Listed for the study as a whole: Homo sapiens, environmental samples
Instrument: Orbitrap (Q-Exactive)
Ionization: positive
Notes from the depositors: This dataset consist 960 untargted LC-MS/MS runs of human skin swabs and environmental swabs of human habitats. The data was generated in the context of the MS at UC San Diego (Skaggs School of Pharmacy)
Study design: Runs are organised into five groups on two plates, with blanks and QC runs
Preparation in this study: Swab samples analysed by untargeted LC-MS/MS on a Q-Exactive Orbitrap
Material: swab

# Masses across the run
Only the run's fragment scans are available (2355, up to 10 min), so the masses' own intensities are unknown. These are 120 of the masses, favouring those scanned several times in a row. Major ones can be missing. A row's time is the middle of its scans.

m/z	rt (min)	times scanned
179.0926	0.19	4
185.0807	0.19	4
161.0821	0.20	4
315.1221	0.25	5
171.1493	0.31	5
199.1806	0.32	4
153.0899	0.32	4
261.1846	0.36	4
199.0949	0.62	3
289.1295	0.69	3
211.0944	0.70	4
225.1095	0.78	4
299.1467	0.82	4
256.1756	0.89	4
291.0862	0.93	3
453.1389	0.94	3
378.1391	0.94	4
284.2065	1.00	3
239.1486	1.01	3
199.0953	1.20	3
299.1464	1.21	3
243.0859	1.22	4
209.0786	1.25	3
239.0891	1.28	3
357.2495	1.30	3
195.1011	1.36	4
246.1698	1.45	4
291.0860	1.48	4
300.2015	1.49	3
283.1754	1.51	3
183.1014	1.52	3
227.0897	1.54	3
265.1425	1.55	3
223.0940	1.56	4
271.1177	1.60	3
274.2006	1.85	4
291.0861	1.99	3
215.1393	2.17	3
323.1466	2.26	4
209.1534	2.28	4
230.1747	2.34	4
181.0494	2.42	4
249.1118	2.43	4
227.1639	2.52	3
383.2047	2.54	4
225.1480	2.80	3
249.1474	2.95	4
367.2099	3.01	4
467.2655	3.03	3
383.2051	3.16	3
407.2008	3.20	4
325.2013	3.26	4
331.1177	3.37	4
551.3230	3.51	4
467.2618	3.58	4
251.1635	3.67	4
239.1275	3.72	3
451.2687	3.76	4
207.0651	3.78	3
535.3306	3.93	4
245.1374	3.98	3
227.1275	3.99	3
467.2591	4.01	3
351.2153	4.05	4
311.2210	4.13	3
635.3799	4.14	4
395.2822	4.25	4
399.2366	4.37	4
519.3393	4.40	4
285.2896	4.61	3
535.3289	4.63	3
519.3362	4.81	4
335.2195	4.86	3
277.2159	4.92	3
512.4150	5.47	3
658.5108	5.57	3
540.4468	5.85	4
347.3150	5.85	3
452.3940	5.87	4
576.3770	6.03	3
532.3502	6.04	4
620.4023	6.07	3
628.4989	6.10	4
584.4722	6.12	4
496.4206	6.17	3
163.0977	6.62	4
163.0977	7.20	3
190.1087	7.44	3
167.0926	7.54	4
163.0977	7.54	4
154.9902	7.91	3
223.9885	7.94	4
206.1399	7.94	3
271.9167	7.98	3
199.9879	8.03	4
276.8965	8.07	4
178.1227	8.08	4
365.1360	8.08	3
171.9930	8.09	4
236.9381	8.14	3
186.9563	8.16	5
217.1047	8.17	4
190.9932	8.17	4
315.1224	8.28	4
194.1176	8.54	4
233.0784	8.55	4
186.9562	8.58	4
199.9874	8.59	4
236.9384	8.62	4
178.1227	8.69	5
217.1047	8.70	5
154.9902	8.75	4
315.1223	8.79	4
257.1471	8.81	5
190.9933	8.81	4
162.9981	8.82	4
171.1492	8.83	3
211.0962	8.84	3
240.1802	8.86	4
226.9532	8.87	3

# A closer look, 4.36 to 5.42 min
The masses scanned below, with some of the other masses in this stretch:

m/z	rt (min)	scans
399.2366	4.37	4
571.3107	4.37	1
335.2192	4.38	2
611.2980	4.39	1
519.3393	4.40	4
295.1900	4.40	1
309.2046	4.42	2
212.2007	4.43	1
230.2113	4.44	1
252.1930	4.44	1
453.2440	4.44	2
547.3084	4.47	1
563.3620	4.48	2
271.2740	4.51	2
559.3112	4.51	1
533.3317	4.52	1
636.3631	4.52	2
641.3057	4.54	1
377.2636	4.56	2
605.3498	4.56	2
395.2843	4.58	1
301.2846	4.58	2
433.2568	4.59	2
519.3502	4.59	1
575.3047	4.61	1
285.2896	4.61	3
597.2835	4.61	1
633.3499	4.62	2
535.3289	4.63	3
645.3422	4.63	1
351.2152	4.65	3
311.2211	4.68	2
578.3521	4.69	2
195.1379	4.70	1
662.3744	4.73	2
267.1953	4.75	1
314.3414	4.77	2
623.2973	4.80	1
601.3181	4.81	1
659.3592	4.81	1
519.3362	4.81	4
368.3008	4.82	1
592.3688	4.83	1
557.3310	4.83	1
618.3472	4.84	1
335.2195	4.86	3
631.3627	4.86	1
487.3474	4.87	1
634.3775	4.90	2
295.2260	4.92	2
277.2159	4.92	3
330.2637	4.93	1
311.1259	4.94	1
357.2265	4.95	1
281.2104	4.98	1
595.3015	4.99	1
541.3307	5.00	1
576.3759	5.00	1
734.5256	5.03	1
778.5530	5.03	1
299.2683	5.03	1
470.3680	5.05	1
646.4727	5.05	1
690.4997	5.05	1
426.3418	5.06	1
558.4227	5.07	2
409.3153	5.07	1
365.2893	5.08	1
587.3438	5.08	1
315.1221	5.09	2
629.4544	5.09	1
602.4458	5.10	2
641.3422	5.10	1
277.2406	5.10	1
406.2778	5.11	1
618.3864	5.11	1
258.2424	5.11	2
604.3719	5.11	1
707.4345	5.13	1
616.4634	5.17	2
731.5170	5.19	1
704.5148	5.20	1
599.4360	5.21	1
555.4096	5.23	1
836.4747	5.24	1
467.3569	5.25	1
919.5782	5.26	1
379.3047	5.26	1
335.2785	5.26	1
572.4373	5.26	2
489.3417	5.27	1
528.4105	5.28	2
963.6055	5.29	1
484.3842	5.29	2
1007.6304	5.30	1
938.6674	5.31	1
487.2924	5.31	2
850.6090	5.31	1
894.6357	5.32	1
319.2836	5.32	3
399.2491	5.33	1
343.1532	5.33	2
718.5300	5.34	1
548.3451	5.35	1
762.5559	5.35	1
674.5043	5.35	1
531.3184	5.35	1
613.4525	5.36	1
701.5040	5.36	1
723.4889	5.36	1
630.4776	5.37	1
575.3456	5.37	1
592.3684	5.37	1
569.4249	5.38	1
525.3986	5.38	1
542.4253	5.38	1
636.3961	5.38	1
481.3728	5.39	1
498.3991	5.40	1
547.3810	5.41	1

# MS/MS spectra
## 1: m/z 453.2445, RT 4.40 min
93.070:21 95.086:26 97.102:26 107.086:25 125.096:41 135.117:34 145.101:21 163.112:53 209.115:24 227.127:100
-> Best ion formula, uncertain: C22H38NaO8+. Another ion of the same compound would help confirm this.
Peak assignments: 93.070: C7H9+ | 95.086: C7H11+ | 97.102: C7H13+ | 107.086: C8H11+ | 135.117: C10H15+ | 145.101: C11H13+ | 163.112: C11H15O+ | 209.115: C10H18NaO3+ | 227.127: C12H19O4+

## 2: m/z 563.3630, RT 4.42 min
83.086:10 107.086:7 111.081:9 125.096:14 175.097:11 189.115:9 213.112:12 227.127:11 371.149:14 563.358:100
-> Low-mass fragments fit 111.081 C7H11O+, 107.086 C8H11+, 83.086 C6H11+. No confident formula. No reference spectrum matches.

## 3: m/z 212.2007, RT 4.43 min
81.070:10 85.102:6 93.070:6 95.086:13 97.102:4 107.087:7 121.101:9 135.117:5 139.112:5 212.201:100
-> Composition C13H26NO+; not identified further.
Peak assignments: 81.070: C6H9+ | 85.102: C6H13+ | 93.070: C7H9+ | 95.086: C7H11+ | 97.102: C7H13+ | 135.117: C10H15+ | 139.112: C9H15O+ | 212.201: C13H26NO+ precursor

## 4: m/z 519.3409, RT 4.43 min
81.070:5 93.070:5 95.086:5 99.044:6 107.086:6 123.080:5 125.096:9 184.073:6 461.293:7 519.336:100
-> Low-mass fragments fit 107.086 C8H11+, 99.044 C5H7O2+, 95.086 C7H11+, 93.070 C7H9+, 81.070 C6H9+. No confident formula. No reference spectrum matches.

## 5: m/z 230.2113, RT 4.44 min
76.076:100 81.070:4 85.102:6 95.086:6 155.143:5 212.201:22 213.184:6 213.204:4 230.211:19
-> [M+H]+ of C13H27NO2; best candidate, uncertain: N-(2-hydroxypropyl)decanamide, CCCCCCCCCC(=O)NCC(C)O.
Peak assignments: 76.076: C3H10NO+ | 81.070: C6H9+ | 85.102: C6H13+ | 95.086: C7H11+ | 155.143: C10H19O+ | 212.201: C13H26NO+ | 213.184: C13H25O2+ | 230.211: C13H28NO2+ precursor
Possible structures for C13H27NO2 [M+H]+ (probability): N-(2-hydroxypropyl)decanamide, CCCCCCCCCC(=O)NCC(C)O 52% | something else 48%

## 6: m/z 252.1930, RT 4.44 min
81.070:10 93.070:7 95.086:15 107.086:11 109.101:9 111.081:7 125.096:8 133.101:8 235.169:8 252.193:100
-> Comes out with scan 5, and the two masses fit one molecule, C13H27NO2, as [M+H]+ there and [M+Na]+ here. So this ion is probably C13H27NNaO2+.
Peak assignments: 81.070: C6H9+ | 93.070: C7H9+ | 95.086: C7H11+ | 107.086: C8H11+ | 109.101: C8H13+ | 111.081: C7H11O+ | 133.101: C10H13+ | 252.193: C13H27NNaO2+ precursor

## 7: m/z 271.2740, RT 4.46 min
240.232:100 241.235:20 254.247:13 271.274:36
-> Tentatively N-[3-(methylamino)propyl]dodecanamide, CCCCCCCCCCCC(=O)NCCCNC or a related isomer (C16H34N2O, [M+H]+).
Peak assignments: 240.232: C15H30NO+ | 254.247: C16H32NO+ | 271.274: C16H35N2O+ precursor

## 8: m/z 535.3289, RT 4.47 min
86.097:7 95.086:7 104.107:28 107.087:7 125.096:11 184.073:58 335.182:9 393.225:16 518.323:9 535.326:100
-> Low-mass fragments fit 104.107 C5H14NO+, 95.086 C7H11+, 86.097 C5H12N+. No confident formula. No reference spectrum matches.

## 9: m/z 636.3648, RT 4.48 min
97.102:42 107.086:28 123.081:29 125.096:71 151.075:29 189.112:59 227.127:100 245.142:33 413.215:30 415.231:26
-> Low-mass fragments fit 107.086 C8H11+, 97.102 C7H13+. No confident formula. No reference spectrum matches.

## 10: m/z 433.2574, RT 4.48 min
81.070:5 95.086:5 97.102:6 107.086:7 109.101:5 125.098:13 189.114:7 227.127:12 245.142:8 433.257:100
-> Best ion formula, uncertain: C23H38NaO6+. Another ion of the same compound would help confirm this.
Peak assignments: 81.070: C6H9+ | 95.086: C7H11+ | 97.102: C7H13+ | 107.086: C8H11+ | 109.101: C8H13+ | 227.127: C12H19O4+ | 433.257: C23H38NaO6+ precursor

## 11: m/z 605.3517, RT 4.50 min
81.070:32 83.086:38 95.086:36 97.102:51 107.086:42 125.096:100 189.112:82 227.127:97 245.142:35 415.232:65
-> C30H53O12+; most likely C30H52O12 as [M+H]+. No structure assigned.
Peak assignments: 81.070: C6H9+ | 83.086: C6H11+ | 95.086: C7H11+ | 97.102: C7H13+ | 107.086: C8H11+ | 189.112: C9H17O4+ | 227.127: C12H19O4+ | 415.232: C21H35O8+

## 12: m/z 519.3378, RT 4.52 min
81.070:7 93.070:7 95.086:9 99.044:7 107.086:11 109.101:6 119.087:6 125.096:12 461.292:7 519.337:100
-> Low-mass fragments fit 109.101 C8H13+, 107.086 C8H11+, 99.044 C5H7O2+, 95.086 C7H11+, 93.070 C7H9+, 81.070 C6H9+. Candidate ion formulas, none certain: C24H47N4O8+, score 0.11. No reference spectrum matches.

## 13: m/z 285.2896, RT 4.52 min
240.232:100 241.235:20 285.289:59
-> [M+H]+ of C17H36N2O; probably N-[3-(Dimethylamino)propyl]dodecanamide, CCCCCCCCCCCC(=O)NCCCN(C)C or a near isomer. Class: Fatty Acyls.
Peak assignments: 240.232: C15H30NO+ | 285.289: C17H37N2O+ precursor

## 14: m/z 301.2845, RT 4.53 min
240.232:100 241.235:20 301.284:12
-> [M+H]+ of C17H36N2O2; probably lauramidopropyl dimethylamine oxide, CCCCCCCCCCCC(=O)NCCC[N+](C)(C)[O-] or a near isomer. Class: Fatty Acyls.
Peak assignments: 240.232: C15H30NO+ | 301.284: C17H37N2O2+ precursor

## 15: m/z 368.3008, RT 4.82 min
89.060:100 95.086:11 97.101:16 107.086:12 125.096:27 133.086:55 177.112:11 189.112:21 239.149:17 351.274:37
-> C18H42NO6+; most likely C18H38O6 as [M+NH4]+. No structure assigned. Class: Organooxygen compounds.
Peak assignments: 89.060: C4H9O2+ | 95.086: C7H11+ | 97.101: C7H13+ | 107.086: C8H11+ | 133.086: C6H13O3+ | 177.112: C8H17O4+ | 189.112: C9H17O4+ | 239.149: C10H23O6+ | 351.274: C18H39O6+
Possible structures for C18H38O6 [M+NH4]+ (probability): 3,6,9,12,15-Pentaoxatricosan-1-ol, CCCCCCCCOCCOCCOCCOCCOCCO 36% | something else 64%

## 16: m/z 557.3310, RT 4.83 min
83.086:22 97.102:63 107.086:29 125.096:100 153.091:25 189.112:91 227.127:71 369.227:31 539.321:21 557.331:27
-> Precursor ion composition C29H49O10+; no structure assigned.
Peak assignments: 83.086: C6H11+ | 97.102: C7H13+ | 107.086: C8H11+ | 153.091: C9H13O2+ | 189.112: C9H17O4+ | 227.127: C12H19O4+ | 369.227: C20H33O6+ | 539.321: C29H47O9+ | 557.331: C29H49O10+ precursor

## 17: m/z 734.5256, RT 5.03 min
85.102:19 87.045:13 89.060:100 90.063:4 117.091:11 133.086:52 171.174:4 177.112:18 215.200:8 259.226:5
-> C35H76NO14+; most likely C35H72O14 as [M+NH4]+. No structure assigned.
Peak assignments: 85.102: C6H13+ | 87.045: C4H7O2+ | 89.060: C4H9O2+ | 117.091: C6H13O2+ | 133.086: C6H13O3+ | 171.174: C11H23O+ | 177.112: C8H17O4+ | 215.200: C13H27O2+ | 259.226: C15H31O3+
Possible structures for C35H72O14 [M+NH4]+ (probability): CCCCCCCCCOCCOCCOCCOCCOCCOCCOCCOCCOCCOCCOCCOCCOCCO 48% | something else 52%

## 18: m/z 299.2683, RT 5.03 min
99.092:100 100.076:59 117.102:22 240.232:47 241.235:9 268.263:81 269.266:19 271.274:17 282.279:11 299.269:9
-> C17H35N2O2+; most likely C17H34N2O2 as [M+H]+. No structure assigned.
Peak assignments: 99.092: C5H11N2+ | 100.076: C5H10NO+ | 117.102: C5H13N2O+ | 240.232: C15H30NO+ | 271.274: C16H35N2O+ | 299.269: C17H35N2O2+ precursor
Possible structures for C17H34N2O2 [M+H]+ (probability): CCCCCCCCCCCC(=O)NCCCN(C)C=O (in silico) 8% | CCCCCCCCCCCC(=O)NCCCCNC=O (in silico) 3% | something else 89%

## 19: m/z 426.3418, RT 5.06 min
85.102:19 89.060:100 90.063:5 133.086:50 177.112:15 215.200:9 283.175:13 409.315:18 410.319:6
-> [M+NH4]+ of C21H44O7; best candidate, uncertain: CCCCCCCCCOCCOCCOCCOCCOCCOCCO.
Peak assignments: 85.102: C6H13+ | 89.060: C4H9O2+ | 133.086: C6H13O3+ | 177.112: C8H17O4+ | 215.200: C13H27O2+ | 283.175: C12H27O7+ | 409.315: C21H45O7+
Possible structures for C21H44O7 [M+NH4]+ (probability): CCCCCCCCCOCCOCCOCCOCCOCCOCCO 66% | something else 34%

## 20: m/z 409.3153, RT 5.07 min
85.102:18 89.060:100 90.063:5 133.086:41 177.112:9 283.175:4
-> Elutes with scan 19, and together they fit one molecule, C21H44O7, as [M+NH4]+ there and [M+H]+ here. That would make the ion C21H45O7+.
Peak assignments: 85.102: C6H13+ | 89.060: C4H9O2+ | 133.086: C6H13O3+ | 177.112: C8H17O4+ | 283.175: C12H27O7+

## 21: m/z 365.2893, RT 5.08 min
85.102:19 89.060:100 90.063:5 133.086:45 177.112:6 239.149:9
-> Composition C19H41O6+; not identified further. Class: Organooxygen compounds.
Peak assignments: 85.102: C6H13+ | 89.060: C4H9O2+ | 133.086: C6H13O3+ | 177.112: C8H17O4+ | 239.149: C10H23O6+

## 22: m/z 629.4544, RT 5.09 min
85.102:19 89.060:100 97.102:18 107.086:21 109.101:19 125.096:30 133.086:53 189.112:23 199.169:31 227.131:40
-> Low-mass fragments fit 133.086 C6H13O3+, 109.101 C8H13+, 107.086 C8H11+, 97.102 C7H13+, 89.060 C4H9O2+, 85.102 C6H13+. No confident formula. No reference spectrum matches.

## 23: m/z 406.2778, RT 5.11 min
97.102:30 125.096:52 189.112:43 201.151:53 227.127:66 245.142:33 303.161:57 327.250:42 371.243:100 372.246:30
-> Composition C20H40NO7+; not identified further.
Peak assignments: 97.102: C7H13+ | 189.112: C9H17O4+ | 201.151: C14H19N+• | 371.243: C20H35O6+

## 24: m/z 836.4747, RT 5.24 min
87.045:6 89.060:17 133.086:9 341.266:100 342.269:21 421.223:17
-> Low-mass fragments fit 133.086 C6H13O3+, 89.060 C4H9O2+, 87.045 C4H7O2+. No confident formula. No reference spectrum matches.

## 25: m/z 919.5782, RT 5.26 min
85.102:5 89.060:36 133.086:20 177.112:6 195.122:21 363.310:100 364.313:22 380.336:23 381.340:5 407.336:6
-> Low-mass fragments fit 133.086 C6H13O3+, 89.060 C4H9O2+. No confident formula. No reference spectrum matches.

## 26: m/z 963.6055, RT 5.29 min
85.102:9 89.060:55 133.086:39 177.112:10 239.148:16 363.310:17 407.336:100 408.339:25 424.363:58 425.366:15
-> Low-mass fragments fit 133.086 C6H13O3+, 89.060 C4H9O2+, 85.102 C6H13+. No confident formula. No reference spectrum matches.

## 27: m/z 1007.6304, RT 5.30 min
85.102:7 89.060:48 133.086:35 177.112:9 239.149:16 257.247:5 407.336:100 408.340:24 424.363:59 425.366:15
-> Low-mass fragments fit 133.086 C6H13O3+, 89.060 C4H9O2+, 85.102 C6H13+. No confident formula. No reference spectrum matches.

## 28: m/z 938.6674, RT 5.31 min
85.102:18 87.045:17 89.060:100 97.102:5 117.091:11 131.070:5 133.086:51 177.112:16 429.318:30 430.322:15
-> Low-mass fragments fit 133.086 C6H13O3+, 117.091 C6H13O2+, 89.060 C4H9O2+, 87.045 C4H7O2+, 85.102 C6H13+. No confident formula. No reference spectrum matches.

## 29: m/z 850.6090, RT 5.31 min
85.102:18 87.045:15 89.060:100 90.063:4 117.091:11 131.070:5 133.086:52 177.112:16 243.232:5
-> Tentatively CCCCCCCCCCCOCCOCCOCCOCCOCCOCCOCCOCCOCCOCCOCCOCCOCCOCCOCCO or a related isomer (C41H84O16, [M+NH4]+). Class: Organooxygen compounds.
Peak assignments: 85.102: C6H13+ | 87.045: C4H7O2+ | 89.060: C4H9O2+ | 117.091: C6H13O2+ | 131.070: C6H11O3+ | 133.086: C6H13O3+ | 177.112: C8H17O4+ | 243.232: C15H31O2+
Possible structures for C41H84O16 [M+NH4]+ (probability): CCCCCCCCCCCOCCOCCOCCOCCOCCOCCOCCOCCOCCOCCOCCOCCOCCOCCOCCO 40% | something else 60%

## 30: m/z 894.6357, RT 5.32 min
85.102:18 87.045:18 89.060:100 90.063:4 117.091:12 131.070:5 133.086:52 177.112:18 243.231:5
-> [M+NH4]+ of C43H88O17; probably CCCCCCCCCCCOCCOCCOCCOCCOCCOCCOCCOCCOCCOCCOCCOCCOCCOCCOCCOCCO or a near isomer. Class: Organooxygen compounds.
Peak assignments: 85.102: C6H13+ | 87.045: C4H7O2+ | 89.060: C4H9O2+ | 117.091: C6H13O2+ | 131.070: C6H11O3+ | 133.086: C6H13O3+ | 177.112: C8H17O4+ | 243.231: C15H31O2+

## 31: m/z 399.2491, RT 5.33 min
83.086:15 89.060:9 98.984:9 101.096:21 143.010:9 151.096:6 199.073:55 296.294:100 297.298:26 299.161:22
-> Likely Tri(butoxyethyl)phosphate, CCCCOCCOP(=O)(OCCOCCCC)OCCOCCCC (C18H39O7P, [M+H]+).

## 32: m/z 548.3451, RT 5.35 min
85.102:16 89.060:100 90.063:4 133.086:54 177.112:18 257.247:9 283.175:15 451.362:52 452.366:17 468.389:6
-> Tentatively CCCCCCCCCCCCOCCOCCOCCOCCOCCOCCOS(=O)(=O)O or a related isomer (C24H50O10S, [M+NH4]+).
Peak assignments: 85.102: C6H13+ | 89.060: C4H9O2+ | 133.086: C6H13O3+ | 177.112: C8H17O4+ | 257.247: C16H33O2+ | 283.175: C12H27O7+ | 451.362: C24H51O7+

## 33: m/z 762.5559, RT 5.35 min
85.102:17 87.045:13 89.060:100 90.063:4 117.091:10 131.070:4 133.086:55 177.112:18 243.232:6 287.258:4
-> Best ion formula, uncertain: C37H80NO14+. Class: Organooxygen compounds.
Peak assignments: 85.102: C6H13+ | 87.045: C4H7O2+ | 89.060: C4H9O2+ | 117.091: C6H13O2+ | 131.070: C6H11O3+ | 133.086: C6H13O3+ | 177.112: C8H17O4+ | 243.232: C15H31O2+ | 287.258: C17H35O3+
Possible structures for C37H76O14 [M+NH4]+ (probability): CCCCCCCCCCOCC(C)OCCOCCOCCOCCOCCOCCOCCOCCOCCOCCOCCOCCO (in silico) 12% | CCCCCCCCCCCOCCOCCOCCOCCOCCOCCOCCOCCOCCOCCOCCOCCOCCO 3% | something else 85%

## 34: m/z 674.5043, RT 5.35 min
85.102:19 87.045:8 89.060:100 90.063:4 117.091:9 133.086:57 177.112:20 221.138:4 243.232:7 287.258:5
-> Tentatively CCCCCCCCCCCOCCOCCOCCOCCOCCOCCOCCOCCOCCOCCOCCO or a related isomer (C33H68O12, [M+NH4]+). Class: Organooxygen compounds.
Peak assignments: 85.102: C6H13+ | 87.045: C4H7O2+ | 89.060: C4H9O2+ | 117.091: C6H13O2+ | 133.086: C6H13O3+ | 177.112: C8H17O4+ | 221.138: C10H21O5+ | 243.232: C15H31O2+ | 287.258: C17H35O3+

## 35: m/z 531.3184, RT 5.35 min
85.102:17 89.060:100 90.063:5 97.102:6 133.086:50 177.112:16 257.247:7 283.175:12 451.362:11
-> Appears at about the same time as scan 32, and the two masses fit one molecule, C24H50O10S, as [M+NH4]+ there and [M+H]+ here. Tentatively CCCCCCCCCCCCOCCOCCOCCOCCOCCOCCOS(=O)(=O)O or a related isomer (C24H50O10S, [M+H]+).
Peak assignments: 85.102: C6H13+ | 89.060: C4H9O2+ | 97.102: C7H13+ | 133.086: C6H13O3+ | 177.112: C8H17O4+ | 257.247: C16H33O2+ | 283.175: C12H27O7+ | 451.362: C24H51O7+

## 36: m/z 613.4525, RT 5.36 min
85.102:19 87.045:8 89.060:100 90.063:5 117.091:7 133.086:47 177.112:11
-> Tentatively CCCCCCCCCCCOCCOCCOCCOCCOCCOCCOCCOCCOCCOCCO or a related isomer (C31H64O11, [M+H]+).
Peak assignments: 85.102: C6H13+ | 87.045: C4H7O2+ | 89.060: C4H9O2+ | 117.091: C6H13O2+ | 133.086: C6H13O3+ | 177.112: C8H17O4+

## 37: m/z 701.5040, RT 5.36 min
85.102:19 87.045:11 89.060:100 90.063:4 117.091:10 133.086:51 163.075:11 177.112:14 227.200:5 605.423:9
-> Best ion formula, uncertain: C35H73O13+.
Peak assignments: 85.102: C6H13+ | 87.045: C4H7O2+ | 89.060: C4H9O2+ | 117.091: C6H13O2+ | 133.086: C6H13O3+ | 163.075: C10H11O2+ | 177.112: C8H17O4+ | 227.200: C14H27O2+
Possible structures for C35H72O13 [M+H]+ (probability): CCCCCCCCCCCOCCOCCOCCOCCOCCOCCOCCOCCOCCOCCOCCOCCO 40% | something else 60%

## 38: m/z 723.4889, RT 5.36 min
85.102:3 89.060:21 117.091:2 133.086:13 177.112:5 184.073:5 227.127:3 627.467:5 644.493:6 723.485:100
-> Best ion formula, uncertain: C35H72NaO13+. Another ion of the same compound would help confirm this.
Peak assignments: 85.102: C6H13+ | 89.060: C4H9O2+ | 117.091: C6H13O2+ | 133.086: C6H13O3+ | 177.112: C8H17O4+ | 227.127: C12H19O4+ | 627.467: C32H67O11+ | 723.485: C35H72NaO13+ precursor

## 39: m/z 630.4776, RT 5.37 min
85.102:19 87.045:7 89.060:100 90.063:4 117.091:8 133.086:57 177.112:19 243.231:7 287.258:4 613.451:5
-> Elutes with scan 36, and together they fit one molecule, C31H64O11, as [M+H]+ there and [M+NH4]+ here. Tentatively CCCCCCCCCCCOCCOCCOCCOCCOCCOCCOCCOCCOCCOCCO or a related isomer (C31H64O11, [M+NH4]+). Class: Organooxygen compounds.
Peak assignments: 85.102: C6H13+ | 87.045: C4H7O2+ | 89.060: C4H9O2+ | 117.091: C6H13O2+ | 133.086: C6H13O3+ | 177.112: C8H17O4+ | 243.231: C15H31O2+ | 287.258: C17H35O3+ | 613.451: C31H65O11+

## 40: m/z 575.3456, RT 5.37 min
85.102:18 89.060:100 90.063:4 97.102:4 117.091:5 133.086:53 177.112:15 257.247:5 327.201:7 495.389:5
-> Tentatively CCCCCCCCCCCCOCCOCCOCCOCCOCCOCCOCCOS(=O)(=O)O or a related isomer (C26H54O11S, [M+H]+). Class: Organic sulfuric acids and derivatives.
Peak assignments: 85.102: C6H13+ | 89.060: C4H9O2+ | 97.102: C7H13+ | 117.091: C6H13O2+ | 133.086: C6H13O3+ | 177.112: C8H17O4+ | 257.247: C16H33O2+ | 327.201: C14H31O8+ | 495.389: C26H55O8+

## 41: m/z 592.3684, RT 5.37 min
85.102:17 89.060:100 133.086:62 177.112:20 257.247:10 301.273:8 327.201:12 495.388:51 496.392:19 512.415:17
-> Tentatively CCCCCCCCCCCCOCCOCCOCCOCCOCCOCCOCCOS(=O)(=O)O or a related isomer (C26H54O11S, [M+NH4]+). Class: Organic sulfuric acids and derivatives.
Peak assignments: 85.102: C6H13+ | 89.060: C4H9O2+ | 133.086: C6H13O3+ | 177.112: C8H17O4+ | 257.247: C16H33O2+ | 301.273: C18H37O3+ | 327.201: C14H31O8+ | 495.388: C26H55O8+

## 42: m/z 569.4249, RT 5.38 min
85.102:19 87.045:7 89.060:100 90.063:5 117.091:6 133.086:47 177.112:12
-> Tentatively CCCCCCCCCCCOCCOCCOCCOCCOCCOCCOCCOCCOCCO or a related isomer (C29H60O10, [M+H]+). Class: Organooxygen compounds.
Peak assignments: 85.102: C6H13+ | 87.045: C4H7O2+ | 89.060: C4H9O2+ | 117.091: C6H13O2+ | 133.086: C6H13O3+ | 177.112: C8H17O4+

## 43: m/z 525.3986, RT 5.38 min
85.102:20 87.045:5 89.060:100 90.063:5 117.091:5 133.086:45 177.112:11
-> Best ion formula, uncertain: C27H57O9+. Class: Organooxygen compounds.
Peak assignments: 85.102: C6H13+ | 87.045: C4H7O2+ | 89.060: C4H9O2+ | 117.091: C6H13O2+ | 133.086: C6H13O3+ | 177.112: C8H17O4+

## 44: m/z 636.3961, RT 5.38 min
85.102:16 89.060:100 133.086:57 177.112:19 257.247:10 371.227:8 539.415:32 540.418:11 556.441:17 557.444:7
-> [M+NH4]+ of C28H58O12S; probably CCCCCCCCCCCCOCCOCCOCCOCCOCCOCCOCCOCCOS(=O)(=O)O or a near isomer. Class: Organic sulfuric acids and derivatives.
Peak assignments: 85.102: C6H13+ | 89.060: C4H9O2+ | 133.086: C6H13O3+ | 177.112: C8H17O4+ | 257.247: C16H33O2+ | 371.227: C16H35O9+ | 539.415: C28H59O9+

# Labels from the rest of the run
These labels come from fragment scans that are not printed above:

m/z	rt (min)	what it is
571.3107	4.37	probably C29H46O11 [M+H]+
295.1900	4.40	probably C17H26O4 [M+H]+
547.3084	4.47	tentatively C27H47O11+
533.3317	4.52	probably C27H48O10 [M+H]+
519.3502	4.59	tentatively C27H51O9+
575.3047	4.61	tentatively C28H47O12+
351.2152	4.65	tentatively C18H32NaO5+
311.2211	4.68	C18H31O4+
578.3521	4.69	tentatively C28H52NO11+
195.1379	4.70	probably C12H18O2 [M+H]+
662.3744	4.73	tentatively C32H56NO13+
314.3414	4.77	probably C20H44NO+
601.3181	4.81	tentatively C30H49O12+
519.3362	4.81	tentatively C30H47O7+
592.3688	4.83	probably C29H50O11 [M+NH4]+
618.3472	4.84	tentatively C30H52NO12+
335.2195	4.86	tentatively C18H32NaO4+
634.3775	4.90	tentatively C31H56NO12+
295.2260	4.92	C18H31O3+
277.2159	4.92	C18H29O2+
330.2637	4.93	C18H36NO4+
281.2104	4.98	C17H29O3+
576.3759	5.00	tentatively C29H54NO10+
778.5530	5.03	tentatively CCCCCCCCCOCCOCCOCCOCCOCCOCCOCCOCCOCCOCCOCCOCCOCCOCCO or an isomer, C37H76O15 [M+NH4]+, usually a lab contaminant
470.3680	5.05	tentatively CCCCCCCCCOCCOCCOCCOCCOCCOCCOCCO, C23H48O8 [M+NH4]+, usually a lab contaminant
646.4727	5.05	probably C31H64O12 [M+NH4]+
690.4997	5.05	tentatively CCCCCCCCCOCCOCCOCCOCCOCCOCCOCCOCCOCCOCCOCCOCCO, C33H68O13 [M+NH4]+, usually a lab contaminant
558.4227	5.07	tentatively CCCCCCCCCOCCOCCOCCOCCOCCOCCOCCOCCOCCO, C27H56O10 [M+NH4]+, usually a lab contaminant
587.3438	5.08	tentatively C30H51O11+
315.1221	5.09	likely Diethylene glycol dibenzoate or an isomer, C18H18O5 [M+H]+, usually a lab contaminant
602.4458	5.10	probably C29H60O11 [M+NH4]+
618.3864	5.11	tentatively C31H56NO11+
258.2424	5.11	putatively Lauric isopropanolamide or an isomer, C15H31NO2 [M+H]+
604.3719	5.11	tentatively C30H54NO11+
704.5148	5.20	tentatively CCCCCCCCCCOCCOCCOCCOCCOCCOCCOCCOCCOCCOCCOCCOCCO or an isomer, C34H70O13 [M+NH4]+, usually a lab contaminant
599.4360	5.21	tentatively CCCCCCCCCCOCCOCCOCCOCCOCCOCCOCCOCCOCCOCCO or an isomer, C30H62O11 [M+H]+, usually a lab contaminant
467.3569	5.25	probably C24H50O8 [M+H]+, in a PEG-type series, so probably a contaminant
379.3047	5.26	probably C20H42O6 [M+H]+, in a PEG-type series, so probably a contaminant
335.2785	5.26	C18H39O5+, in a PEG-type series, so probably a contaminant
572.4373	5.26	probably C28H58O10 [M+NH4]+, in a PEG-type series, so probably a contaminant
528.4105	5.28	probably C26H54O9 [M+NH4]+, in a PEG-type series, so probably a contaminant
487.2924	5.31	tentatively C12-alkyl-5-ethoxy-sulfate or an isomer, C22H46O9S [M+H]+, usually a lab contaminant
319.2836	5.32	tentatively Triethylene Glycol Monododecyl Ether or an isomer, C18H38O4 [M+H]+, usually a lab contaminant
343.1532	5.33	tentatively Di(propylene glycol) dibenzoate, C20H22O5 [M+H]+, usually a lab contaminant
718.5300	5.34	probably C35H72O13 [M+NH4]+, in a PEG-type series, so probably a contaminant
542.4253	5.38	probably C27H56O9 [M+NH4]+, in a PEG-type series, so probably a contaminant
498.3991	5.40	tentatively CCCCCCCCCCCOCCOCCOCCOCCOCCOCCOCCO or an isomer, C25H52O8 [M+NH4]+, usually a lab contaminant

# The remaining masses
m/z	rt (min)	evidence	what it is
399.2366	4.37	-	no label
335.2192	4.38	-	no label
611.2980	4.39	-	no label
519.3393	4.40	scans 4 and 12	no label
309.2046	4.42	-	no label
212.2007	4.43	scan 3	C13H26NO+
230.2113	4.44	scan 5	tentatively N-(2-hydroxypropyl)decanamide, C13H27NO2 [M+H]+
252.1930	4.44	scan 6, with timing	probably [M+Na]+ of the molecule that gives 230.2113 (tentatively N-(2-hydroxypropyl)decanamide)
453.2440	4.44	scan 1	tentatively C22H38NaO8+
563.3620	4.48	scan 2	no label
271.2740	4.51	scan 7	tentatively N-[3-(methylamino)propyl]dodecanamide or an isomer, C16H34N2O [M+H]+, usually a lab contaminant
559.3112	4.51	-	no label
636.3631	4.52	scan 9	no label
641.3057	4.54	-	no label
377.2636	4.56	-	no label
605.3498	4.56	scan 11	probably C30H52O12 [M+H]+
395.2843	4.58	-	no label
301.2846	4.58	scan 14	likely lauramidopropyl dimethylamine oxide or an isomer, C17H36N2O2 [M+H]+, usually a lab contaminant
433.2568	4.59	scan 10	tentatively C23H38NaO6+
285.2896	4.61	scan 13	likely N-[3-(Dimethylamino)propyl]dodecanamide or an isomer, C17H36N2O [M+H]+, usually a lab contaminant
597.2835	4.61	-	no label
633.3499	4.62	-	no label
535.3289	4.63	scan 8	no label
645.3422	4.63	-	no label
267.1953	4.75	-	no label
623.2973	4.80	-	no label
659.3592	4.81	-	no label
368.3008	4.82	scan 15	probably C18H38O6 [M+NH4]+
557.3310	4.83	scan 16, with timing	probably [M+H-H2O]+ of the molecule that gives 592.3688 (C29H50O11)
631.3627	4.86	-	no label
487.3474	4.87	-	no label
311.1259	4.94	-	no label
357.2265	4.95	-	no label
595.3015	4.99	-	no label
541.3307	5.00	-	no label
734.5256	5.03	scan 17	probably C35H72O14 [M+NH4]+
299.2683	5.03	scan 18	probably C17H34N2O2 [M+H]+
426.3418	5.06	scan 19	tentatively CCCCCCCCCOCCOCCOCCOCCOCCOCCO, C21H44O7 [M+NH4]+, usually a lab contaminant
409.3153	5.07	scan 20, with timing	probably [M+H]+ of the molecule that gives 426.3418 (tentatively CCCCCCCCCOCCOCCOCCOCCOCCOCCO), usually a lab contaminant
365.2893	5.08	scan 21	C19H41O6+
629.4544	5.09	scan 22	no label
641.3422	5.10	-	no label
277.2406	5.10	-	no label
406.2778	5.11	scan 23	C20H40NO7+
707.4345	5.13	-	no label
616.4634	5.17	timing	probably [M+NH4]+ of the molecule that gives 599.4360 (tentatively CCCCCCCCCCOCCOCCOCCOCCOCCOCCOCCOCCOCCOCCO or an isomer), usually a lab contaminant
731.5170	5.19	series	likely an ethoxylated polymer, one of a series with steps of C2H4O
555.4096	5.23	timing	probably [M+H]+ of the molecule that gives 572.4373 (C28H58O10), in a PEG-type series, so probably a contaminant
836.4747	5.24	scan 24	no label
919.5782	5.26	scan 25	no label
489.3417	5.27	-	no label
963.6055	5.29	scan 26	no label
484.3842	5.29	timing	probably [M+NH4]+ of the molecule that gives 467.3569 (C24H50O8), in a PEG-type series, so probably a contaminant
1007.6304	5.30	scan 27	no label
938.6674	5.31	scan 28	no label
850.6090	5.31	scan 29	tentatively CCCCCCCCCCCOCCOCCOCCOCCOCCOCCOCCOCCOCCOCCOCCOCCOCCOCCOCCO or an isomer, C41H84O16 [M+NH4]+, usually a lab contaminant
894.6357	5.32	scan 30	likely CCCCCCCCCCCOCCOCCOCCOCCOCCOCCOCCOCCOCCOCCOCCOCCOCCOCCOCCOCCO or an isomer, C43H88O17 [M+NH4]+, usually a lab contaminant
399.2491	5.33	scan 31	likely Tri(butoxyethyl)phosphate, C18H39O7P [M+H]+, usually a lab contaminant
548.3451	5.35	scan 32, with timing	probably [M+NH4]+ of the molecule that gives 531.3184 (tentatively CCCCCCCCCCCCOCCOCCOCCOCCOCCOCCOS(=O)(=O)O or an isomer), usually a lab contaminant
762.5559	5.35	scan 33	tentatively C37H80NO14+, in a PEG-type series, so probably a contaminant
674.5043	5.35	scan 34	tentatively CCCCCCCCCCCOCCOCCOCCOCCOCCOCCOCCOCCOCCOCCOCCO or an isomer, C33H68O12 [M+NH4]+, usually a lab contaminant
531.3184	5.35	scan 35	tentatively CCCCCCCCCCCCOCCOCCOCCOCCOCCOCCOS(=O)(=O)O or an isomer, C24H50O10S [M+H]+, usually a lab contaminant
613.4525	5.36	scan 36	tentatively CCCCCCCCCCCOCCOCCOCCOCCOCCOCCOCCOCCOCCOCCO or an isomer, C31H64O11 [M+H]+, usually a lab contaminant
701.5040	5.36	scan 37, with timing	probably [M+H]+ of the molecule that gives 718.5300 (C35H72O13), in a PEG-type series, so probably a contaminant
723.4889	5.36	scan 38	tentatively C35H72NaO13+
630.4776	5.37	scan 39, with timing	probably [M+NH4]+ of the molecule that gives 613.4525 (tentatively CCCCCCCCCCCOCCOCCOCCOCCOCCOCCOCCOCCOCCOCCO or an isomer), usually a lab contaminant
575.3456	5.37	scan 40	tentatively CCCCCCCCCCCCOCCOCCOCCOCCOCCOCCOCCOS(=O)(=O)O or an isomer, C26H54O11S [M+H]+, usually a lab contaminant
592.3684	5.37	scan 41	tentatively CCCCCCCCCCCCOCCOCCOCCOCCOCCOCCOCCOS(=O)(=O)O or an isomer, C26H54O11S [M+NH4]+, usually a lab contaminant
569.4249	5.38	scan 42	tentatively CCCCCCCCCCCOCCOCCOCCOCCOCCOCCOCCOCCOCCO or an isomer, C29H60O10 [M+H]+, usually a lab contaminant
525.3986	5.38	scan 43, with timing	probably [M+H]+ of the molecule that gives 542.4253 (C27H56O9), in a PEG-type series, so probably a contaminant
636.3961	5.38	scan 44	likely CCCCCCCCCCCCOCCOCCOCCOCCOCCOCCOCCOCCOS(=O)(=O)O or an isomer, C28H58O12S [M+NH4]+, usually a lab contaminant
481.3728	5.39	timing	probably [M+H]+ of the molecule that gives 498.3991 (tentatively CCCCCCCCCCCOCCOCCOCCOCCOCCOCCOCCO or an isomer), usually a lab contaminant
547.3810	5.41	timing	probably [M+Na]+ of the molecule that gives 542.4253 (C27H56O9), in a PEG-type series, so probably a contaminant

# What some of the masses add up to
- At 4.44 min, 2 masses probably come from one molecule, tentatively N-(2-hydroxypropyl)decanamide (C13H27NO2): 230.2113 [M+H]+ and 252.1930 [M+Na]+.
- At 4.83 min, 2 masses probably come from one molecule, C29H50O11: 592.3688 [M+NH4]+ and 557.3310 [M+H-H2O]+.
- At 5.06 min, 2 masses probably come from one molecule, tentatively CCCCCCCCCOCCOCCOCCOCCOCCOCCO (C21H44O7), usually a lab contaminant: 426.3418 [M+NH4]+ and 409.3153 [M+H]+.
- At 5.21 min, 2 masses probably come from one molecule, tentatively CCCCCCCCCCOCCOCCOCCOCCOCCOCCOCCOCCOCCOCCO or an isomer (C30H62O11), usually a lab contaminant: 599.4360 [M+H]+ and 616.4634 [M+NH4]+.
- At 5.25 min, 2 masses probably come from one molecule, C24H50O8, in a PEG-type series, so probably a contaminant: 467.3569 [M+H]+ and 484.3842 [M+NH4]+.
- At 5.26 min, 2 masses probably come from one molecule, C28H58O10, in a PEG-type series, so probably a contaminant: 572.4373 [M+NH4]+ and 555.4096 [M+H]+.
- At 5.34 min, 2 masses probably come from one molecule, C35H72O13, in a PEG-type series, so probably a contaminant: 718.5300 [M+NH4]+ and 701.5040 [M+H]+.
- At 5.35 min, 2 masses probably come from one molecule, tentatively CCCCCCCCCCCCOCCOCCOCCOCCOCCOCCOS(=O)(=O)O or an isomer (C24H50O10S), usually a lab contaminant: 531.3184 [M+H]+ and 548.3451 [M+NH4]+.
- At 5.36 min, 2 masses probably come from one molecule, tentatively CCCCCCCCCCCOCCOCCOCCOCCOCCOCCOCCOCCOCCOCCO or an isomer (C31H64O11), usually a lab contaminant: 613.4525 [M+H]+ and 630.4776 [M+NH4]+.
- At 5.38 min, 3 masses probably come from one molecule, C27H56O9, in a PEG-type series, so probably a contaminant: 542.4253 [M+NH4]+, 525.3986 [M+H]+ and 547.3810 [M+Na]+.
- At 5.40 min, 2 masses probably come from one molecule, tentatively CCCCCCCCCCCOCCOCCOCCOCCOCCOCCOCCO or an isomer (C25H52O8), usually a lab contaminant: 498.3991 [M+NH4]+ and 481.3728 [M+H]+.